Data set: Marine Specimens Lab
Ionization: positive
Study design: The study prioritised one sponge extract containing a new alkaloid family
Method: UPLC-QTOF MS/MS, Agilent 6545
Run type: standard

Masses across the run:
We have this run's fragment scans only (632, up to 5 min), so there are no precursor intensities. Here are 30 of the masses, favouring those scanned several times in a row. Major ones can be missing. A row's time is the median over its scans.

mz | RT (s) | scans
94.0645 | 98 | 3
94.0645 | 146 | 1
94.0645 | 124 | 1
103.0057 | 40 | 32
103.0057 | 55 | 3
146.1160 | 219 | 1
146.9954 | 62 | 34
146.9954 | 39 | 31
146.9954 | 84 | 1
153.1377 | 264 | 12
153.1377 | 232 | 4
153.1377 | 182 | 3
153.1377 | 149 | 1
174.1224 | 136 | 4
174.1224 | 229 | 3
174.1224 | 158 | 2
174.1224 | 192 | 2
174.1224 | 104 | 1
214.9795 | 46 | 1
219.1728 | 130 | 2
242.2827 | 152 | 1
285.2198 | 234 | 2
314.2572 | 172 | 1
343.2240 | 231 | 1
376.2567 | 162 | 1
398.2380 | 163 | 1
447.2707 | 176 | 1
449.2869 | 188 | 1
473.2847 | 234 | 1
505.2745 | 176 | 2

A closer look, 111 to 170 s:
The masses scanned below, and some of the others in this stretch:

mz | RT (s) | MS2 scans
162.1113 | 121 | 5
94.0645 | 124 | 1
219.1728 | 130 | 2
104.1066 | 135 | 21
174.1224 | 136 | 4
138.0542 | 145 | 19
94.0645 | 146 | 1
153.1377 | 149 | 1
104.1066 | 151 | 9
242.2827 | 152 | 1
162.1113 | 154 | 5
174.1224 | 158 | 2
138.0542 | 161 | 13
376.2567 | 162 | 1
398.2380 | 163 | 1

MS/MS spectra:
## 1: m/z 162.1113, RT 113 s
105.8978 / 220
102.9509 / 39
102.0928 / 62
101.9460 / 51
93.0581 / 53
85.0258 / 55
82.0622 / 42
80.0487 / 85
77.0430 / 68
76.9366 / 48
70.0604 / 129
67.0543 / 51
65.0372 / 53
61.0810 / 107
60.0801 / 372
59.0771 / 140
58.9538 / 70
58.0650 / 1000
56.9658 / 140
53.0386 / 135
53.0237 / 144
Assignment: Composition C7H16NO3+; not identified further. Confidence 0.95.
Annotated peaks: 80.0487: C5H6N+ | 67.0543: C5H7+ | 65.0372: C5H5+ | 60.0801: C3H10N+ (C4H6O3 lost) | 58.0650: C3H8N+ (C4H8O3 lost) | 53.0386: C4H5+

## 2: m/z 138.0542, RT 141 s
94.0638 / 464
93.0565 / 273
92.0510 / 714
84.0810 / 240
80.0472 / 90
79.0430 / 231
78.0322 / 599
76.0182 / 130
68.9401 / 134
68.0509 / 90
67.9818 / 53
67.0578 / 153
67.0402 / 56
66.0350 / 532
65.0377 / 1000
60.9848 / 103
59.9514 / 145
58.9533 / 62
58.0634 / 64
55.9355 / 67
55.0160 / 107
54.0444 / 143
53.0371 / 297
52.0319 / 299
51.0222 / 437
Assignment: Composition C7H8NO2+; not identified further. Confidence 1.00.
Annotated peaks: 94.0638: C6H8N+ (CO2 lost) | 68.0509: C4H6N+ (C3H2O2 lost) | 66.0350: C4H4N+ (C3H4O2 lost) | 65.0377: C5H5+ (C2H3NO2 lost) | 53.0371: C4H5+ (C3H3NO2 lost) | 51.0222: C4H3+ (C3H5NO2 lost)

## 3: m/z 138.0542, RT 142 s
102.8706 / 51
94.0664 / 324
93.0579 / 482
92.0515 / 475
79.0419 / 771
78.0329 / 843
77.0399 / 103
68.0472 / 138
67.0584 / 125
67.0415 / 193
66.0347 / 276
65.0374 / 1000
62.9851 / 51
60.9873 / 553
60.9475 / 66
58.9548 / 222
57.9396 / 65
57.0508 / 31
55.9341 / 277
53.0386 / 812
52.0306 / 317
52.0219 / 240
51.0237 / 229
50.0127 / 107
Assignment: Tentative: Trigonelline (C7H7NO2, [M+H]+), C[n+]1cccc(C(=O)[O-])c1, or a close isomer.
Annotated peaks: 94.0664: C6H8N+ (CO2 lost) | 78.0329: C5H4N+ (C2H4O2 lost) | 77.0399: C6H5+ (CH3NO2 lost) | 66.0347: C4H4N+ (C3H4O2 lost) | 65.0374: C5H5+ (C2H3NO2 lost) | 53.0386: C4H5+ (C3H3NO2 lost) | 51.0237: C4H3+ (C3H5NO2 lost)

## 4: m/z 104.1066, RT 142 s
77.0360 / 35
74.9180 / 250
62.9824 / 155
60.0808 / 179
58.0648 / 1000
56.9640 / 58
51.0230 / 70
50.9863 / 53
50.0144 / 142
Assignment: Composition C5H14NO+; not identified further. Confidence 1.00. Class: Organonitrogen compounds.
Annotated peaks: 60.0808: C3H10N+ (C2H4O lost) | 58.0648: C3H8N+ (C2H6O lost)

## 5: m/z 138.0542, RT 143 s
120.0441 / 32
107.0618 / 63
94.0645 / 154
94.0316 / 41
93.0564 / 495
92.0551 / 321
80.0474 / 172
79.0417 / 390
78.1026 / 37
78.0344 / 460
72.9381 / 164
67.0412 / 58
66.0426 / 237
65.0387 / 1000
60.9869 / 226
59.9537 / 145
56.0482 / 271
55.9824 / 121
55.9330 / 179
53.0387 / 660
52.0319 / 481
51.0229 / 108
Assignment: Composition C7H8NO2+; not identified further. Confidence 1.00. Class: Pyridines and derivatives.
Annotated peaks: 94.0645: C6H8N+ (CO2 lost) | 78.0344: C5H4N+ (C2H4O2 lost) | 65.0387: C5H5+ (C2H3NO2 lost) | 56.0482: C3H6N+ (C4H2O2 lost) | 53.0387: C4H5+ (C3H3NO2 lost) | 51.0229: C4H3+ (C3H5NO2 lost)

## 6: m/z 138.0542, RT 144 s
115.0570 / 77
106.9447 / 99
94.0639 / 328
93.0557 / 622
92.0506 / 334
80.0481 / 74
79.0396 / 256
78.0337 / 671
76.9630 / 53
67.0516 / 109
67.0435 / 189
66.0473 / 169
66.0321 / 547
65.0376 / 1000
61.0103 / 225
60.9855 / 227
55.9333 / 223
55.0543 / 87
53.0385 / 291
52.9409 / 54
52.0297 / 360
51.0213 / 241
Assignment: Composition C7H8NO2+; not identified further. Confidence 1.00.
Annotated peaks: 94.0639: C6H8N+ (CO2 lost) | 92.0506: C6H6N+ (CH2O2 lost) | 80.0481: C5H6N+ (C2H2O2 lost) | 78.0337: C5H4N+ (C2H4O2 lost) | 65.0376: C5H5+ (C2H3NO2 lost) | 55.0543: C4H7+ (C3HNO2 lost) | 53.0385: C4H5+ (C3H3NO2 lost)

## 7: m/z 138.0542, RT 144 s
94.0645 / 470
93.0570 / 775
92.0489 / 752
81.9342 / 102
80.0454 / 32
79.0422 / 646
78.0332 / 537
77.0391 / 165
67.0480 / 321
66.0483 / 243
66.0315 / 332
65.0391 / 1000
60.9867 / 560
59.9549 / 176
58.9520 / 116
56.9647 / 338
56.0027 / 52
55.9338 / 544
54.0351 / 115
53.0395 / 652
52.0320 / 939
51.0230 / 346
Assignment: Composition C7H8NO2+; not identified further. Confidence 1.00.
Annotated peaks: 94.0645: C6H8N+ (CO2 lost) | 92.0489: C6H6N+ (CH2O2 lost) | 78.0332: C5H4N+ (C2H4O2 lost) | 77.0391: C6H5+ (CH3NO2 lost) | 65.0391: C5H5+ (C2H3NO2 lost) | 53.0395: C4H5+ (C3H3NO2 lost) | 51.0230: C4H3+ (C3H5NO2 lost)

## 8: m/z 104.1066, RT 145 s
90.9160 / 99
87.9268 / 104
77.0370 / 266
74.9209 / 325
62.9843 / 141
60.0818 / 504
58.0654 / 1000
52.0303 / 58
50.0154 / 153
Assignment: Composition C5H14NO+; not identified further. Confidence 1.00.
Annotated peaks: 60.0818: C3H10N+ (C2H4O lost) | 58.0654: C3H8N+ (C2H6O lost)

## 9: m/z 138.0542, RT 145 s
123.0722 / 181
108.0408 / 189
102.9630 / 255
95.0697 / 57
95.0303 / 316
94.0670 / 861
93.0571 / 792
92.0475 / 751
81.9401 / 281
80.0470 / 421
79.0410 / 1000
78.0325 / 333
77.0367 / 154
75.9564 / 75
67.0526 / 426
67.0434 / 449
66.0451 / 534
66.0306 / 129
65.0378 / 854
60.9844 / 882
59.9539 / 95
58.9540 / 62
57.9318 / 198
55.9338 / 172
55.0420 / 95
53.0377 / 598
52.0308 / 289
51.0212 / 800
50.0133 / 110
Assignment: Composition C7H8NO2+; not identified further. A better scan would help confirm this.

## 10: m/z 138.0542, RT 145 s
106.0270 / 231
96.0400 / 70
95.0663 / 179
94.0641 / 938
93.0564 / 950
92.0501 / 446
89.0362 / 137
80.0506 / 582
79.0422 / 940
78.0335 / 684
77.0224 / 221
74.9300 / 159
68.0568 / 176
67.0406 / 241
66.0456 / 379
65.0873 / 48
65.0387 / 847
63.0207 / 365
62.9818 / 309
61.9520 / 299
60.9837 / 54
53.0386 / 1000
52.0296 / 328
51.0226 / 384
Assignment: Composition C7H8NO2+; not identified further. Confidence 1.00.
Annotated peaks: 94.0641: C6H8N+ (CO2 lost) | 92.0501: C6H6N+ (CH2O2 lost) | 80.0506: C5H6N+ (C2H2O2 lost) | 78.0335: C5H4N+ (C2H4O2 lost) | 65.0387: C5H5+ (C2H3NO2 lost) | 53.0386: C4H5+ (C3H3NO2 lost) | 51.0226: C4H3+ (C3H5NO2 lost)

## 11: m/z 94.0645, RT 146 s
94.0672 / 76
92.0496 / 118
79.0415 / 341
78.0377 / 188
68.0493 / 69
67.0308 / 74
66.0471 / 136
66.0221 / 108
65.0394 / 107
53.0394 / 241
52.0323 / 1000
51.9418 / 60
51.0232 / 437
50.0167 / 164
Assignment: Composition C6H8N+; not identified further. May be an in-source fragment. Some main peaks are unassigned, so the spectrum may be mixed.

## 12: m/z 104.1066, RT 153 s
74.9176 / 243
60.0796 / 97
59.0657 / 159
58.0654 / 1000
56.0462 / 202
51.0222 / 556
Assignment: Composition C5H14NO+; not identified further.

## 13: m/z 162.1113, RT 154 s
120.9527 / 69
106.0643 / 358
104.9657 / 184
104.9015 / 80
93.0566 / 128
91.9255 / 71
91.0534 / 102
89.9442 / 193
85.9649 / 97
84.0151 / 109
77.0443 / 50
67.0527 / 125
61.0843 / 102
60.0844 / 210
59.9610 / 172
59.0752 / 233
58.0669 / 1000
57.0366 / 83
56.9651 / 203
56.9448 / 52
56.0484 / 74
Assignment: Ion formula probably C7H16NO3+. Some main peaks are unassigned, so the spectrum may be mixed.

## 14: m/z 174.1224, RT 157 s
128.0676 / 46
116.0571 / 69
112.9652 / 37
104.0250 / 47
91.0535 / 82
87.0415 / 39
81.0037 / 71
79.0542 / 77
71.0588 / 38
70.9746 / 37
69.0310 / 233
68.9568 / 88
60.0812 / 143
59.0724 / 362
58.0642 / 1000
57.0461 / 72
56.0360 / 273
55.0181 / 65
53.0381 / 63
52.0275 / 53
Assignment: Ion formula probably C7H16N3O2+. A better scan would help confirm this. Confidence 0.74.
Annotated peaks: 79.0542: C6H7+ | 60.0812: C3H10N+ (C4H6N2O2 lost) | 58.0642: C3H8N+ (C4H8N2O2 lost) | 57.0461: C2H5N2+ (C5H11NO2 lost) | 55.0181: C3H3O+ (C4H13N3O lost) | 53.0381: C4H5+ (C3H11N3O2 lost)

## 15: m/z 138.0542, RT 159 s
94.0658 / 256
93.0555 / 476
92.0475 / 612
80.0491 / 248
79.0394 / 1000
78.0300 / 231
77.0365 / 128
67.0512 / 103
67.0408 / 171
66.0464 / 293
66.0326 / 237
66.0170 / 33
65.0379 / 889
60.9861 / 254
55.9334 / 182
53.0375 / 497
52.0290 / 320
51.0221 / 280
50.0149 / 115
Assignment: Composition C7H8NO2+; not identified further. A better scan would help confirm this.

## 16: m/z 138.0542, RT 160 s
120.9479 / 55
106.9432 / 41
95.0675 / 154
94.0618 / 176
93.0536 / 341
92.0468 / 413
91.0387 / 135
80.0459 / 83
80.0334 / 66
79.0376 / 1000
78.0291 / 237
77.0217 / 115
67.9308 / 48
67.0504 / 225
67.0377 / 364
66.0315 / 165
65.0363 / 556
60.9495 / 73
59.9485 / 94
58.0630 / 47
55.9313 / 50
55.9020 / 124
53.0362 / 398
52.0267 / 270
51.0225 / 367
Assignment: Composition C7H8NO2+; not identified further. A better scan would help confirm this. Some main peaks are unassigned, so the spectrum may be mixed.

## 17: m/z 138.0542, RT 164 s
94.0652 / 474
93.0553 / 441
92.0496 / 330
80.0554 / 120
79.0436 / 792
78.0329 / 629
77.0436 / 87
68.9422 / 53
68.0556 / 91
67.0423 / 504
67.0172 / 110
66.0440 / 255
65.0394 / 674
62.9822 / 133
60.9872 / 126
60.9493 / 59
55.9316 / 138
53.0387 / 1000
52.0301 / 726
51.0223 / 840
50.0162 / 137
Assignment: Composition C7H8NO2+; not identified further. A better scan would help confirm this. Confidence 0.98.
Annotated peaks: 94.0652: C6H8N+ (CO2 lost) | 92.0496: C6H6N+ (CH2O2 lost) | 78.0329: C5H4N+ (C2H4O2 lost) | 67.0172: C4H3O+ (C3H5NO lost) | 65.0394: C5H5+ (C2H3NO2 lost) | 53.0387: C4H5+ (C3H3NO2 lost) | 51.0223: C4H3+ (C3H5NO2 lost)

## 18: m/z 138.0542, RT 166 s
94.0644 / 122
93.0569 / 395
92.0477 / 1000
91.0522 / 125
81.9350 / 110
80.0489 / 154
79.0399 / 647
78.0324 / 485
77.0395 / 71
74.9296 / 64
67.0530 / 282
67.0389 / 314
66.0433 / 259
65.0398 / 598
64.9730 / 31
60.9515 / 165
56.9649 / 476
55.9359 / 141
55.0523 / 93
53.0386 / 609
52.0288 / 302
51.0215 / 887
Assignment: Composition C7H8NO2+; not identified further. A better scan would help confirm this.

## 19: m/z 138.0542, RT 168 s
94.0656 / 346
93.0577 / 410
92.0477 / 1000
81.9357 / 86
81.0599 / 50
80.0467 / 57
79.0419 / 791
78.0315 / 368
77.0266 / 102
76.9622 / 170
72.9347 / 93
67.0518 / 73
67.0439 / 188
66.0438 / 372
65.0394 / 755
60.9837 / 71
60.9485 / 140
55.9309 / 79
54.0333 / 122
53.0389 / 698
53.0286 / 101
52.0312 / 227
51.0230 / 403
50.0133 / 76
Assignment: Composition C7H8NO2+; not identified further. Confidence 1.00.
Annotated peaks: 94.0656: C6H8N+ (CO2 lost) | 65.0394: C5H5+ (C2H3NO2 lost) | 54.0333: C3H4N+ (C4H4O2 lost) | 53.0389: C4H5+ (C3H3NO2 lost) | 51.0230: C4H3+ (C3H5NO2 lost)

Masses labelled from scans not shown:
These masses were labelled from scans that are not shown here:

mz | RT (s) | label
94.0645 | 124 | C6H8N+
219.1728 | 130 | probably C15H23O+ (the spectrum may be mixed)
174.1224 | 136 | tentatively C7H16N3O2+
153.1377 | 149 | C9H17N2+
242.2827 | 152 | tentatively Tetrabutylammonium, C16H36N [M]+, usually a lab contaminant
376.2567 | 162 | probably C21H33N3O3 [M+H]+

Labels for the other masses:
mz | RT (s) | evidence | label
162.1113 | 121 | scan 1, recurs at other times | C7H16NO3+ (perhaps background, or a peak's tail)
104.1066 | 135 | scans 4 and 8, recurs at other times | C5H14NO+ (perhaps background, or a peak's tail)
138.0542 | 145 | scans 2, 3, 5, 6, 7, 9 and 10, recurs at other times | tentatively Trigonelline or an isomer, C7H7NO2 [M+H]+ (perhaps background, or a peak's tail)
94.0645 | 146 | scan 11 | probably C6H8N+ (the spectrum may be mixed)
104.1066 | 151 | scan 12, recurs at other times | probably C5H14NO+ (perhaps background, or a peak's tail)
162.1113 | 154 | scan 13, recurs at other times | tentatively C7H16NO3+ (the spectrum may be mixed) (perhaps background, or a peak's tail)
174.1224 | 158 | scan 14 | tentatively C7H16N3O2+
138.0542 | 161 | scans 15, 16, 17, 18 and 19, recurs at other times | probably C7H8NO2+ (perhaps background, or a peak's tail)
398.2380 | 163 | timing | probably [M+Na]+ of the molecule that gives 376.2567 (C21H33N3O3)

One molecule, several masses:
- At 162 s, 2 masses probably come from one molecule, C21H33N3O3: 376.2567 [M+H]+ and 398.2380 [M+Na]+.